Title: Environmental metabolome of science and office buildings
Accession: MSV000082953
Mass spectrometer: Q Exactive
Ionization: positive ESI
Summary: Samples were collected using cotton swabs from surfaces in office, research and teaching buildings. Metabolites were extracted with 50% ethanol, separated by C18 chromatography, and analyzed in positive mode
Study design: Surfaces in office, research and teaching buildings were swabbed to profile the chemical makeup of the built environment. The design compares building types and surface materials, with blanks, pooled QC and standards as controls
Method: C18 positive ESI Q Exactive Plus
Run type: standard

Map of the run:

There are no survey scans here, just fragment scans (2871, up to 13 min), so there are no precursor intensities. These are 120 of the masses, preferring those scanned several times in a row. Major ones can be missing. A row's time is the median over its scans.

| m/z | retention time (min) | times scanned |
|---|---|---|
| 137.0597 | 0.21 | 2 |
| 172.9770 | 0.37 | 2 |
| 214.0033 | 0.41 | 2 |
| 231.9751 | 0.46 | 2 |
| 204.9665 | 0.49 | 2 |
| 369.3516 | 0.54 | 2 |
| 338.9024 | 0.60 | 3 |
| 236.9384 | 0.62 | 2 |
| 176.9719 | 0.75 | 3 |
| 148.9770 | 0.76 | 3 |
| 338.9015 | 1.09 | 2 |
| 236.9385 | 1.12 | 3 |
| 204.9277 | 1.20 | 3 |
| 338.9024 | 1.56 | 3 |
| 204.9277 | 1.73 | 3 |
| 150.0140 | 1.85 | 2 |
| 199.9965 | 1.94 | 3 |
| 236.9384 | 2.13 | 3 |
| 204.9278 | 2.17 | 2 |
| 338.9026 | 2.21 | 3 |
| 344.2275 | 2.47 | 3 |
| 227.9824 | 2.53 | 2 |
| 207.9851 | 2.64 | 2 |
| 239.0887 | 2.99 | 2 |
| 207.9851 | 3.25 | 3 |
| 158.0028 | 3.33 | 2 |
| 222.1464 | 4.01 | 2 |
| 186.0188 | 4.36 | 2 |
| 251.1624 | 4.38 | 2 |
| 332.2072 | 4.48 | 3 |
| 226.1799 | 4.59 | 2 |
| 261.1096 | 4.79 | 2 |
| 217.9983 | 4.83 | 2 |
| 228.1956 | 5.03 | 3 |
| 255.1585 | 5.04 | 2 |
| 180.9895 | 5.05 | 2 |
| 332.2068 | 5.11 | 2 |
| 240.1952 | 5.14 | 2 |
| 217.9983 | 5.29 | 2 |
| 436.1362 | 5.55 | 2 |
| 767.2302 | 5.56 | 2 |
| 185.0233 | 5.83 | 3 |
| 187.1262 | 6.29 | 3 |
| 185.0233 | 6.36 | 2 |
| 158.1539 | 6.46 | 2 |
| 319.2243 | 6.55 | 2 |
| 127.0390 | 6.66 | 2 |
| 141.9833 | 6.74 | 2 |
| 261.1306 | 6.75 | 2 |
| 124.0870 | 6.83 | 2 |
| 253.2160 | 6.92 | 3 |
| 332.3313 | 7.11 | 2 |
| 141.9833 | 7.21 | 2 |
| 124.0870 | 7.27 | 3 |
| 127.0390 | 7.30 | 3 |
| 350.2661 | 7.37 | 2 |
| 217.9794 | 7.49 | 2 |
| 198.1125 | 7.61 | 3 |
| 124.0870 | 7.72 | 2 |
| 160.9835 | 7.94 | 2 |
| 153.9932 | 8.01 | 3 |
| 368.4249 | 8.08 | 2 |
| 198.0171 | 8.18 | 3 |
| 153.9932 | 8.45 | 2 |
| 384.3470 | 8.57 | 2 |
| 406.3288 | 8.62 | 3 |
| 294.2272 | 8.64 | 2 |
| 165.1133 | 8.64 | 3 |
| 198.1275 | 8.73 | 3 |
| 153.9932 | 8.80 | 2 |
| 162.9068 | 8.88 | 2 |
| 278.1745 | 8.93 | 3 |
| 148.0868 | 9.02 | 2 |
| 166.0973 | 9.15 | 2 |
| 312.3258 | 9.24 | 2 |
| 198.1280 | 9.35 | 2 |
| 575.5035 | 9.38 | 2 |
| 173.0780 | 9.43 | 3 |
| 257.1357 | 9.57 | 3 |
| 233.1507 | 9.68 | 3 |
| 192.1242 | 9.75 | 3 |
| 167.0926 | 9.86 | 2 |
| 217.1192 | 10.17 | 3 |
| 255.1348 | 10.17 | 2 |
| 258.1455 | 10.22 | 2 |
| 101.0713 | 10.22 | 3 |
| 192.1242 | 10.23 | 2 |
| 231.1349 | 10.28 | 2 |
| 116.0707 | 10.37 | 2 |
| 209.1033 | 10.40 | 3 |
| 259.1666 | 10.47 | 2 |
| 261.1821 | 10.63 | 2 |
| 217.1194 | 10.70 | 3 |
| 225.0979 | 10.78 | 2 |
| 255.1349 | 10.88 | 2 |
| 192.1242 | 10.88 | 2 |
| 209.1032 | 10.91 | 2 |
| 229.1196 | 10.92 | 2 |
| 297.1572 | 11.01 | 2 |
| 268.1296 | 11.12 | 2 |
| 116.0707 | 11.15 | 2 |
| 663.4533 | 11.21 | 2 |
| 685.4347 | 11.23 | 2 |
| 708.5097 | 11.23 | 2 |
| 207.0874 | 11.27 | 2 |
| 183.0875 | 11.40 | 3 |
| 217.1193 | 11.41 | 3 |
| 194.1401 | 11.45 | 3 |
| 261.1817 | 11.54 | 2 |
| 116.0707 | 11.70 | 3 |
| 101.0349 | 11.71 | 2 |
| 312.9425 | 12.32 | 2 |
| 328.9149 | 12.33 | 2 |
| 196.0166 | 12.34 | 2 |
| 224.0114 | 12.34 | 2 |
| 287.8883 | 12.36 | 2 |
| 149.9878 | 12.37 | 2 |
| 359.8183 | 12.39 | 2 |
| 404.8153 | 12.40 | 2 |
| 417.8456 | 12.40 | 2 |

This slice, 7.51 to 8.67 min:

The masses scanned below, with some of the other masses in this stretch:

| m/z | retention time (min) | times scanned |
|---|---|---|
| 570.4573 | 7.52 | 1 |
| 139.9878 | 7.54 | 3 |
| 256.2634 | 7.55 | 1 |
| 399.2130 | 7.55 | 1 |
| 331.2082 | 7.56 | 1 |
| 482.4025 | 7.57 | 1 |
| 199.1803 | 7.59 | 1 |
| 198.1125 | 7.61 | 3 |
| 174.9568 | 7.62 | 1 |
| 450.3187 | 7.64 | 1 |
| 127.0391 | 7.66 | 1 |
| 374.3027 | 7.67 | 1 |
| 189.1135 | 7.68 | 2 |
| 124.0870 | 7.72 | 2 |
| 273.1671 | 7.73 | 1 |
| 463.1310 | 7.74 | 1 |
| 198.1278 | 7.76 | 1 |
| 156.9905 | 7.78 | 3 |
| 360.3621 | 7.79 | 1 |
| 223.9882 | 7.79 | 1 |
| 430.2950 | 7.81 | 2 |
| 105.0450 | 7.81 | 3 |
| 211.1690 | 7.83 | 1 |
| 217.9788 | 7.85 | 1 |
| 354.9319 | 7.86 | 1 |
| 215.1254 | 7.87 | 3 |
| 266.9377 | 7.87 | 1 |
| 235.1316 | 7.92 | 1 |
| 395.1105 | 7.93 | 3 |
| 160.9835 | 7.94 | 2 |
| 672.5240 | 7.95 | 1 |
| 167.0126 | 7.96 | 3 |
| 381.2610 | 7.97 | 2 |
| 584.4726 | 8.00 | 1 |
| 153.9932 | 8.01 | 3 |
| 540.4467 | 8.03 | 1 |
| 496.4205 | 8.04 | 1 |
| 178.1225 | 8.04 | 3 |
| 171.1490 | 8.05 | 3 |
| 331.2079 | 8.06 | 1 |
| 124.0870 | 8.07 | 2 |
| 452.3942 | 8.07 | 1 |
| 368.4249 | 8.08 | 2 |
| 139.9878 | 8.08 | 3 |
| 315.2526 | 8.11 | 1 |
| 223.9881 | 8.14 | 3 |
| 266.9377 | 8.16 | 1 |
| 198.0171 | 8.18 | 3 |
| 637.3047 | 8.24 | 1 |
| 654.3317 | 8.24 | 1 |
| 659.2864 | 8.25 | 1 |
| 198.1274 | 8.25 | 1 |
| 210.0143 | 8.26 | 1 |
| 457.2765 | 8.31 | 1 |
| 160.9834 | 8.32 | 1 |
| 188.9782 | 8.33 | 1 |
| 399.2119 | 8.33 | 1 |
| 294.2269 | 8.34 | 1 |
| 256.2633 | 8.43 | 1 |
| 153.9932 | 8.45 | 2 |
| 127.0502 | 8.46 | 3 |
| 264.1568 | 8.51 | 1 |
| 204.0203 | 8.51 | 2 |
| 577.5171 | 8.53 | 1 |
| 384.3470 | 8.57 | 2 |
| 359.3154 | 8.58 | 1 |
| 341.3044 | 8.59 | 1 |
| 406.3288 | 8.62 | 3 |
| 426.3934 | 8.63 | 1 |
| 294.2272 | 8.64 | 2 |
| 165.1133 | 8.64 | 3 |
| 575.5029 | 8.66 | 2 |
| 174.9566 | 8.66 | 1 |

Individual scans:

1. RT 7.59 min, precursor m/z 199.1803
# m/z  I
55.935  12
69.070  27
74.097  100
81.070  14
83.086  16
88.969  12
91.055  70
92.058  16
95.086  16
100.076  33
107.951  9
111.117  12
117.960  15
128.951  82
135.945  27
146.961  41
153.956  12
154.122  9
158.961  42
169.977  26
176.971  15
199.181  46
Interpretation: Ion formula probably C11H23N2O+. The call may need more than this one scan.

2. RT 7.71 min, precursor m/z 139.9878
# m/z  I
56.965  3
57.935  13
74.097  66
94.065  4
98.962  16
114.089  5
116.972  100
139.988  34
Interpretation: Reads as inorganic or metal-containing ion. A better scan would help confirm this.

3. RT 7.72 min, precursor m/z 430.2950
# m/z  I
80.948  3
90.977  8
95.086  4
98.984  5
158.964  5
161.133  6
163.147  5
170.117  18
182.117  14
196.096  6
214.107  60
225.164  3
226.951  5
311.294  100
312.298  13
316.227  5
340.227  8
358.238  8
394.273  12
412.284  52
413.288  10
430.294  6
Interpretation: Composition C26H40NO4+; not identified further.
Assigned peaks: 95.086 C7H11+; 161.133 C12H17+; 170.117 C9H16NO2+; 182.117 C10H16NO2+; 196.096 C10H14NO3+; 214.107 C10H16NO4+; 316.227 C20H30NO2+; 340.227 C22H30NO2+ loss of C4H10O2; 358.238 C22H32NO3+ loss of C4H8O; 394.273 C26H36NO2+ loss of 2 H2O; 412.284 C26H38NO3+ loss of H2O; 430.294 C26H40NO4+ (precursor)

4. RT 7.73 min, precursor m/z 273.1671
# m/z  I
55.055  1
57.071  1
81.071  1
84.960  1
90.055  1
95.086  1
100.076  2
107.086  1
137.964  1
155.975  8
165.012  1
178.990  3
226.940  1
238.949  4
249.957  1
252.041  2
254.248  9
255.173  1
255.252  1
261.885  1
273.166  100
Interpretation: Fragments with one fitting formula: 107.086 C8H11+, 100.076 C5H10NO+, 95.086 C7H11+, 81.071 C6H9+, 57.071 C4H9+, 55.055 C4H7+.

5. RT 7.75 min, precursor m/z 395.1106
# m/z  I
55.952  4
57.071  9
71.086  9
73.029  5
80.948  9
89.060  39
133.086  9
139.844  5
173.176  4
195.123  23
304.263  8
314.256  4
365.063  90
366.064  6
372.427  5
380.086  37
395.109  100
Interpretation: Ion C20H20NaO7+, likely [M+Na]+ of C20H20O7; structure open.
Chance of each structure for C20H20O7 [M+Na]+: Tangeritin, COc1ccc(-c2cc(=O)c3c(OC)c(OC)c(OC)c(OC)c3o2)cc1 (0.22); something else (0.78)
Assigned peaks: 57.071 C4H9+; 71.086 C5H11+; 73.029 C3H5O2+; 89.060 C4H9O2+; 133.086 C6H13O3+; 365.063 C18H14NaO7+ loss of C2H6; 380.086 C19H17NaO7+•; 395.109 C20H20NaO7+ (precursor)

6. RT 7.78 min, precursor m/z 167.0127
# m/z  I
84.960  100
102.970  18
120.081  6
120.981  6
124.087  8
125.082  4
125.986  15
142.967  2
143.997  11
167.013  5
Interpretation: Reads as inorganic or metal-containing ion.

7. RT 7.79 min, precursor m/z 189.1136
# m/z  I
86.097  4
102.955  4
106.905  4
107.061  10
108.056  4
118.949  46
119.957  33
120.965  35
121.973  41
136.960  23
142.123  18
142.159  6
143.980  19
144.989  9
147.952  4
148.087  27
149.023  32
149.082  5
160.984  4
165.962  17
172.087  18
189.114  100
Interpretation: Ion formula probably C10H13N4+. A better scan would help confirm this. Some main peaks are unassigned, so the spectrum may be mixed.

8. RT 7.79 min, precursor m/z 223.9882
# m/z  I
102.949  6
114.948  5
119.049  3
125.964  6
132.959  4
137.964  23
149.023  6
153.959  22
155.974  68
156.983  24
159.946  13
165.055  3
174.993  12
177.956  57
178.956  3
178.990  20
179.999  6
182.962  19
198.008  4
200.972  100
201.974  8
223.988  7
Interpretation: Reads as inorganic or metal-containing ion.

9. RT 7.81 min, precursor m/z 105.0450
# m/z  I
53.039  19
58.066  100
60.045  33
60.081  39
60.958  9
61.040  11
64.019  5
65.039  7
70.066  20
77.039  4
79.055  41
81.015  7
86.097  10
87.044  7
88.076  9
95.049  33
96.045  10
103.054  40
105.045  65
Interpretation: Fragments with one fitting formula: 64.019 C4H2N+, 53.039 C4H5+.

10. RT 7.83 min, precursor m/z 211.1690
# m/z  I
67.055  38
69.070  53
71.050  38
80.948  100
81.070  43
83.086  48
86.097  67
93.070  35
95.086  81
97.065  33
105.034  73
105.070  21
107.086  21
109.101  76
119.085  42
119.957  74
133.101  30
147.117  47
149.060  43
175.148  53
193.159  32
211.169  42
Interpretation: Mass differences fit H2O to 193.159, 2 H2O to 175.148. Fragments with one fitting formula: 109.101 C8H13+, 107.086 C8H11+, 97.065 C6H9O+, 95.086 C7H11+, 93.070 C7H9+, 83.086 C6H11+, 81.070 C6H9+, 71.050 C4H7O+, 69.070 C5H9+, 67.055 C5H7+.

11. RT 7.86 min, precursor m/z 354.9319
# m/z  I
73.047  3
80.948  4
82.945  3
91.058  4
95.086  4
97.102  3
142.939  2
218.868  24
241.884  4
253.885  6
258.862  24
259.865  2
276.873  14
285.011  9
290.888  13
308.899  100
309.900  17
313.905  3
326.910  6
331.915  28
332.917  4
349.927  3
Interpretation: Reads as inorganic or metal-containing ion.

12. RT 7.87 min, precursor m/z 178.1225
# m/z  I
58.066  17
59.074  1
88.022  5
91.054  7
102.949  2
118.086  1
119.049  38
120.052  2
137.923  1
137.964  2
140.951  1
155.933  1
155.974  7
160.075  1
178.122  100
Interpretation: Composition C11H16NO+; not identified further. A better scan would help confirm this.
Chance of each structure for C11H16NO [M]+: trimethyl(phenacyl)azanium, C[N+](C)(C)CC(=O)c1ccccc1 (0.20); (3-formylphenyl)methyl-trimethylazanium, C[N+](C)(C)Cc1cccc(C=O)c1 (0.16); (2-formylphenyl)methyl-trimethylazanium, C[N+](C)(C)Cc1ccccc1C=O (0.15); (4-formylphenyl)methyl-trimethylazanium, C[N+](C)(C)Cc1ccc(C=O)cc1 (0.03); something else (0.46)
Assigned peaks: 58.066 C3H8N+; 91.054 C7H7+ loss of C4H9NO; 119.049 C8H7O+ loss of C3H9N; 178.122 C11H16NO+ (precursor)

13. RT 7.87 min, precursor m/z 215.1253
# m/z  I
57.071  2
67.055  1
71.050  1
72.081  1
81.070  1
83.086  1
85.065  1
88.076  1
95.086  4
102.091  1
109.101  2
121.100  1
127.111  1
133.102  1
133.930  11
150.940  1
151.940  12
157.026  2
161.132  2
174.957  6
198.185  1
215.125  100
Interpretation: Ion formula probably C9H20NaO4+. The call may need more than this one scan.

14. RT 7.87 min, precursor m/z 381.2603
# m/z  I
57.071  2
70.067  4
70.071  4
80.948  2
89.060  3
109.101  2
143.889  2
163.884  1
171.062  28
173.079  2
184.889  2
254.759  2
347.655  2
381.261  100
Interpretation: Fragments with one fitting formula: 109.101 C8H13+, 89.060 C4H9O2+, 57.071 C4H9+.

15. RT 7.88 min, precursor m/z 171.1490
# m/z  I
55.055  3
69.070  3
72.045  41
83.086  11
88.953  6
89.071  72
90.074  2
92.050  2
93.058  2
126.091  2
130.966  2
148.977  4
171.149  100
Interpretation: Tentatively 3-Cyclohexyl-1,1-dimethylurea, CN(C)C(=O)NC1CCCCC1 (C9H18N2O, [M+H]+).
Chance of each structure for C9H18N2O [M+H]+: 3-Cyclohexyl-1,1-dimethylurea, CN(C)C(=O)NC1CCCCC1 (0.54); something else (0.46)
Assigned peaks: 55.055 C4H7+; 72.045 C3H6NO+ loss of C6H13N; 83.086 C6H11+ loss of C3H8N2O; 89.071 C3H9N2O+ loss of C6H10; 171.149 C9H19N2O+ (precursor)

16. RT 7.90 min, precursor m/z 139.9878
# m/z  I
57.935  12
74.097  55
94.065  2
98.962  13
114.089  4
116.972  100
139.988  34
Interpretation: Reads as inorganic or metal-containing ion. A better scan would help confirm this.

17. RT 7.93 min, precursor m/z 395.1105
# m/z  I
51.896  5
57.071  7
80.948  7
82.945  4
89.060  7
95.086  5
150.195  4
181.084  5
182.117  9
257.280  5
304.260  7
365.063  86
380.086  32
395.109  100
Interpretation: Tentatively Tangeritin, COc1ccc(-c2cc(=O)c3c(OC)c(OC)c(OC)c(OC)c3o2)cc1 (C20H20O7, [M+Na]+).
Chance of each structure for C20H20O7 [M+Na]+: Tangeritin, COc1ccc(-c2cc(=O)c3c(OC)c(OC)c(OC)c(OC)c3o2)cc1 (0.63); 5,6,7,8-tetramethoxy-2-(2-methoxyphenyl)chromen-4-one, COc1ccccc1-c1cc(=O)c2c(OC)c(OC)c(OC)c(OC)c2o1 (0.05); Sinensetin, COc1ccc(-c2cc(=O)c3c(OC)c(OC)c(OC)cc3o2)cc1OC (0.04); something else (0.28)
Assigned peaks: 57.071 C4H9+; 89.060 C4H9O2+; 95.086 C7H11+; 181.084 C8H14NaO3+; 365.063 C18H14NaO7+ loss of C2H6; 380.086 C19H17NaO7+•; 395.109 C20H20NaO7+ (precursor)

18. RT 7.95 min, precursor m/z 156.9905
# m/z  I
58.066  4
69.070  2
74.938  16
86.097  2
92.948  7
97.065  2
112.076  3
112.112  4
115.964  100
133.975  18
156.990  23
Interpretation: Reads as inorganic or metal-containing ion.

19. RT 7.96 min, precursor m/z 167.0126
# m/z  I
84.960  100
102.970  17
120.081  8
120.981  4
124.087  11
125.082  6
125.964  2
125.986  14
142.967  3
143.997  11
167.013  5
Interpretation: Likely calcium adduct ion: CaC5H7N2O2+.

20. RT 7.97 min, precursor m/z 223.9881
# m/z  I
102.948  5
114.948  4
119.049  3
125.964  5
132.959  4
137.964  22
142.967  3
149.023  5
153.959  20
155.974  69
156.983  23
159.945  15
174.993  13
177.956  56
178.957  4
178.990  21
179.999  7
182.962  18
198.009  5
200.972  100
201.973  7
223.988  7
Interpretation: Reads as inorganic or metal-containing ion.

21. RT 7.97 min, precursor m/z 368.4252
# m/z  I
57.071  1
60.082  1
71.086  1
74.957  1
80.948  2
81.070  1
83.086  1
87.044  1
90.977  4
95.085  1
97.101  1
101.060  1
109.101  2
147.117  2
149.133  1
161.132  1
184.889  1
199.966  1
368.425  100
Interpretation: Composition C25H54N+; not identified further. A better scan would help confirm this.

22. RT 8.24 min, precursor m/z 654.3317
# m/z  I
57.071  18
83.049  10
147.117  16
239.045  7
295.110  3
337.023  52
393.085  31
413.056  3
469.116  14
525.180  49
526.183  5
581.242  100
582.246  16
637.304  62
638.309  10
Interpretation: Tentatively CC(C)(C)c1ccc(OP2(=O)OCC3(CO2)COP(=O)(Oc2ccc(C(C)(C)C)cc2C(C)(C)C)OC3)c(C(C)(C)C)c1 (C33H50O8P2, [M+NH4]+).
Chance of each structure for C33H50O8P2 [M+NH4]+: CC(C)(C)c1ccc(OP2(=O)OCC3(CO2)COP(=O)(Oc2ccc(C(C)(C)C)cc2C(C)(C)C)OC3)c(C(C)(C)C)c1 (0.65); something else (0.35)
Assigned peaks: 57.071 C4H9+; 83.049 C5H7O+; 147.117 C11H15+; 239.045 C4H17O7P2+; 337.023 C11H15O8P2+; 393.085 C15H23O8P2+; 525.180 C25H35O8P2+; 581.242 C29H43O8P2+ loss of C4H11N; 637.304 C33H51O8P2+ loss of NH3

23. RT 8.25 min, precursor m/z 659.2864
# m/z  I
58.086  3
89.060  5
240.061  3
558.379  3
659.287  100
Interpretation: Appears at about the same time as scan 22, and the two masses fit one molecule, C33H50O8P2, as [M+NH4]+ there and [M+Na]+ here. The ion is then C33H50NaO8P2+.

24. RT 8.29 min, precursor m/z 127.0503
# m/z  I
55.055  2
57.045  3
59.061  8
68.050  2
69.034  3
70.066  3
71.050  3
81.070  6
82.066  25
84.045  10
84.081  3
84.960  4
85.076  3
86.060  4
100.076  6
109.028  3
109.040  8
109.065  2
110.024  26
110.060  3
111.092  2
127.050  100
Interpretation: Ion C5H7N2O2+, likely [M+H]+ of C5H6N2O2; structure open.
Chance of each structure for C5H6N2O2 [M+H]+: Thymine, Cc1cnc(O)nc1O (0.25); 6-methyl-1H-pyrimidine-2,4-dione, Cc1cc(=O)[nH]c(=O)[nH]1 (0.09); something else (0.66)
Assigned peaks: 55.055 C4H7+ loss of CN2O2; 57.045 C2H5N2+ loss of C3H2O2; 68.050 C4H6N+ loss of CHNO2; 69.034 C4H5O+ loss of CH2N2O; 71.050 C4H7O+ loss of CN2O; 84.045 C4H6NO+ loss of HNCO; 109.040 C5H5N2O+ loss of H2O; 110.024 C5H4NO2+ loss of NH3; 127.050 C5H7N2O2+ (precursor)

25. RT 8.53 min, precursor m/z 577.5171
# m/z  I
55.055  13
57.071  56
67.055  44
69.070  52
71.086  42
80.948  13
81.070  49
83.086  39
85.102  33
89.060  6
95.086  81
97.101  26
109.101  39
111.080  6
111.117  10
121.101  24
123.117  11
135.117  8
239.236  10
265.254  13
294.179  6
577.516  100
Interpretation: DG 34:1, C37H70O5, [M+H-H2O]+ (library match). Only the total of carbons and double bonds is known.
Assigned peaks: 55.055 C4H7+; 57.071 C4H9+; 67.055 C5H7+; 69.070 C5H9+; 71.086 C5H11+; 81.070 C6H9+; 83.086 C6H11+; 85.102 C6H13+; 95.086 C7H11+; 97.101 C7H13+; 109.101 C8H13+; 111.080 C7H11O+; 111.117 C8H15+; 121.101 C9H13+; 123.117 C9H15+; 135.117 C10H15+; 577.516 C37H69O4+ (precursor)

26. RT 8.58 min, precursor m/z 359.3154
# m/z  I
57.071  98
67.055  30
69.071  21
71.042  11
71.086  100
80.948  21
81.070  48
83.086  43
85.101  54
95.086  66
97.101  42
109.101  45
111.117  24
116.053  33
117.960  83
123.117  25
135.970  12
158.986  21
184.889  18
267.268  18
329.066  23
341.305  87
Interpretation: Tentative: MG 18:0 (C21H42O4, [M+H]+).
Assigned peaks: 57.071 C4H9+; 67.055 C5H7+; 69.071 C5H9+; 71.086 C5H11+; 81.070 C6H9+; 83.086 C6H11+; 85.101 C6H13+; 95.086 C7H11+; 97.101 C7H13+; 109.101 C8H13+; 111.117 C8H15+; 123.117 C9H15+; 341.305 C21H41O3+ loss of H2O

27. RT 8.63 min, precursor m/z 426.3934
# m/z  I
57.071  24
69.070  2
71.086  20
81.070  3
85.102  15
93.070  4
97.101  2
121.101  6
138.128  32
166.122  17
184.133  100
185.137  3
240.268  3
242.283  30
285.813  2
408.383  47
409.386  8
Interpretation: Ion C26H52NO3+, likely [M+H]+ of C26H51NO3; structure open. Class: Fatty Acyls.
Chance of each structure for C26H51NO3 [M+H]+: CCCCCCCCCCCCCCCCNC(=O)CCCCCCCCC(=O)O (in silico) (0.20); something else (0.80)
Assigned peaks: 57.071 C4H9+; 71.086 C5H11+; 85.102 C6H13+; 121.101 C9H13+; 138.128 C9H16N+; 166.122 C10H16NO+; 184.133 C10H18NO2+; 408.383 C26H50NO2+ loss of H2O

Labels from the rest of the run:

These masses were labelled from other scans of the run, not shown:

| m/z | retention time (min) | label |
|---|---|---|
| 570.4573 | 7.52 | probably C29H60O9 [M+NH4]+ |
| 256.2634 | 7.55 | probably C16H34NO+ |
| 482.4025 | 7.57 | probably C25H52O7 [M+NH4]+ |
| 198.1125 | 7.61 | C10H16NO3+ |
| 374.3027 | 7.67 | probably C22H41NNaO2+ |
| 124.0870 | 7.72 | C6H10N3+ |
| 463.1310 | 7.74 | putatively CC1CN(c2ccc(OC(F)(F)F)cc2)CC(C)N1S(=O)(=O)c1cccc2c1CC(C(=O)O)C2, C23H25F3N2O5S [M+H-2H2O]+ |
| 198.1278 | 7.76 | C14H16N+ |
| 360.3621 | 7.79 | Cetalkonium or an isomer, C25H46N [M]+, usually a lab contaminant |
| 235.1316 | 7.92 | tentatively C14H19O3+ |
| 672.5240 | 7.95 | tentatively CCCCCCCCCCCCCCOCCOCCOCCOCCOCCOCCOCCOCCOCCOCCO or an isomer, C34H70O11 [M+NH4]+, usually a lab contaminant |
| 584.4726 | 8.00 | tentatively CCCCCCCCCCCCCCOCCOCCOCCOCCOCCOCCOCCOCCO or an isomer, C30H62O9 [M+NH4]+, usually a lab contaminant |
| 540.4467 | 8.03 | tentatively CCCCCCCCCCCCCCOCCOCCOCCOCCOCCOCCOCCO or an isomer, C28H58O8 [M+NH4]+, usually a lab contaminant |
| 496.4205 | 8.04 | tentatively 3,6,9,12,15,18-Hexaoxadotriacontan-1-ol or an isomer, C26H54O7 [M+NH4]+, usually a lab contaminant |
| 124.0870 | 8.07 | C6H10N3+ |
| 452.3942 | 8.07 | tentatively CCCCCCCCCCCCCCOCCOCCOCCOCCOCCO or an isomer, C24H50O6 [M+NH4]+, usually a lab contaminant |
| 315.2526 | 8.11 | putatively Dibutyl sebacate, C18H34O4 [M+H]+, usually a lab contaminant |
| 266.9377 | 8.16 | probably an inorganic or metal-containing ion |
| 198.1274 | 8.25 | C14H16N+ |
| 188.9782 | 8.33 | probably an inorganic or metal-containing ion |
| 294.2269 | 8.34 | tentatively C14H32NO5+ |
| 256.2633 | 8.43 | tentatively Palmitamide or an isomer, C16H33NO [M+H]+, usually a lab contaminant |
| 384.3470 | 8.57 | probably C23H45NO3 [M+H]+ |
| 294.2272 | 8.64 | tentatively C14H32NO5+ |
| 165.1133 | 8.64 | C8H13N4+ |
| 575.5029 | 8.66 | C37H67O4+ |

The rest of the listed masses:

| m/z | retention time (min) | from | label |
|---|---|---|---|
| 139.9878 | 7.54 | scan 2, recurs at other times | probably an inorganic or metal-containing ion (perhaps background, or a peak's tail) |
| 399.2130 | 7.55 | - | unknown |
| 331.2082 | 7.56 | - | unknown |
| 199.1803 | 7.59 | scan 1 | tentatively C11H23N2O+ |
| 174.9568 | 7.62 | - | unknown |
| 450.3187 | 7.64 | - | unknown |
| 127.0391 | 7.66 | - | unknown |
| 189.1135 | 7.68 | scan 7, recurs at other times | tentatively C10H13N4+ (the spectrum may be mixed) (perhaps background, or a peak's tail) |
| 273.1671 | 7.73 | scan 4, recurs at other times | unknown (perhaps background, or a peak's tail) |
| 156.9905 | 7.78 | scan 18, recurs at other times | probably an inorganic or metal-containing ion (perhaps background, or a peak's tail) |
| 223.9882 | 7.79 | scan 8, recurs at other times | probably an inorganic or metal-containing ion (perhaps background, or a peak's tail) |
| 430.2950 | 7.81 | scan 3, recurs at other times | C26H40NO4+ (perhaps background, or a peak's tail) |
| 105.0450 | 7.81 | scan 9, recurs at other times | unknown (perhaps background, or a peak's tail) |
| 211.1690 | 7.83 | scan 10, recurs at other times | unknown (perhaps background, or a peak's tail) |
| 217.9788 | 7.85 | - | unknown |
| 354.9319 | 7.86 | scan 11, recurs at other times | probably an inorganic or metal-containing ion (perhaps background, or a peak's tail) |
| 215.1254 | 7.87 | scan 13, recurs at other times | tentatively C9H20NaO4+ (perhaps background, or a peak's tail) |
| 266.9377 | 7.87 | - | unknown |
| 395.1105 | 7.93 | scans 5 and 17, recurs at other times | tentatively Tangeritin, C20H20O7 [M+Na]+ (perhaps background, or a peak's tail) |
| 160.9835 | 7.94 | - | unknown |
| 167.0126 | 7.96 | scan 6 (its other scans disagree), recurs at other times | probably an inorganic or metal-containing ion (perhaps background, or a peak's tail) |
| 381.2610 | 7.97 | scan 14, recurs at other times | unknown (perhaps background, or a peak's tail) |
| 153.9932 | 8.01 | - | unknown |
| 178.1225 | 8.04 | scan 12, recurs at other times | probably C11H16NO+ (perhaps background, or a peak's tail) |
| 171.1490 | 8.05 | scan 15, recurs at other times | tentatively 3-Cyclohexyl-1,1-dimethylurea, C9H18N2O [M+H]+ (perhaps background, or a peak's tail) |
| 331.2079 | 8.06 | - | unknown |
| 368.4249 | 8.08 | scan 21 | probably C25H54N+ |
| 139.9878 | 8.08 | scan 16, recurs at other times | probably an inorganic or metal-containing ion (perhaps background, or a peak's tail) |
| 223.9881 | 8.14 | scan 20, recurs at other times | probably an inorganic or metal-containing ion (perhaps background, or a peak's tail) |
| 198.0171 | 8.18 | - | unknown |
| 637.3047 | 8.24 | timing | probably [M+H]+ of the molecule that gives 654.3317 (C33H50O8P2), usually a lab contaminant |
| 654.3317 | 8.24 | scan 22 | tentatively CC(C)(C)c1ccc(OP2(=O)OCC3(CO2)COP(=O)(Oc2ccc(C(C)(C)C)cc2C(C)(C)C)OC3)c(C(C)(C)C)c1, C33H50O8P2 [M+NH4]+, usually a lab contaminant |
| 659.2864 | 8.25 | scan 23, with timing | probably [M+Na]+ of the molecule that gives 654.3317 (C33H50O8P2), usually a lab contaminant |
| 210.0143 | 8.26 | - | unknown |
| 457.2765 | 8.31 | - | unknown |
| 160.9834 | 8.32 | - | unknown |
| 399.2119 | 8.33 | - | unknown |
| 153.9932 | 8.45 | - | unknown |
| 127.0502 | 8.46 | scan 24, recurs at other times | probably C5H6N2O2 [M+H]+ (perhaps background, or a peak's tail) |
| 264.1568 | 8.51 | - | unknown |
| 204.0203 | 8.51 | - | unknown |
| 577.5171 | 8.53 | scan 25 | putatively DG 34:1, C37H70O5 [M+H-H2O]+ |
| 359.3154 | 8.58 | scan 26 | tentatively MG 18:0 or an isomer, C21H42O4 [M+H]+ |
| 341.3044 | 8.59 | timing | probably [M+H-H2O]+ of the molecule that gives 359.3154 (tentatively MG 18:0 or an isomer) |
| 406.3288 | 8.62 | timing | probably [M+Na]+ of the molecule that gives 384.3470 (C23H45NO3) |
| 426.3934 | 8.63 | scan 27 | probably C26H51NO3 [M+H]+ |
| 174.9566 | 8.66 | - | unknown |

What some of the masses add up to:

- At 8.24 min, 3 masses probably come from one molecule, tentatively CC(C)(C)c1ccc(OP2(=O)OCC3(CO2)COP(=O)(Oc2ccc(C(C)(C)C)cc2C(C)(C)C)OC3)c(C(C)(C)C)c1 (C33H50O8P2), usually a lab contaminant: 654.3317 [M+NH4]+, 637.3047 [M+H]+ and 659.2864 [M+Na]+.
- At 8.57 min, 2 masses probably come from one molecule, C23H45NO3: 384.3470 [M+H]+ and 406.3288 [M+Na]+.
- At 8.58 min, 2 masses probably come from one molecule, tentatively MG 18:0 or an isomer (C21H42O4): 359.3154 [M+H]+ and 341.3044 [M+H-H2O]+.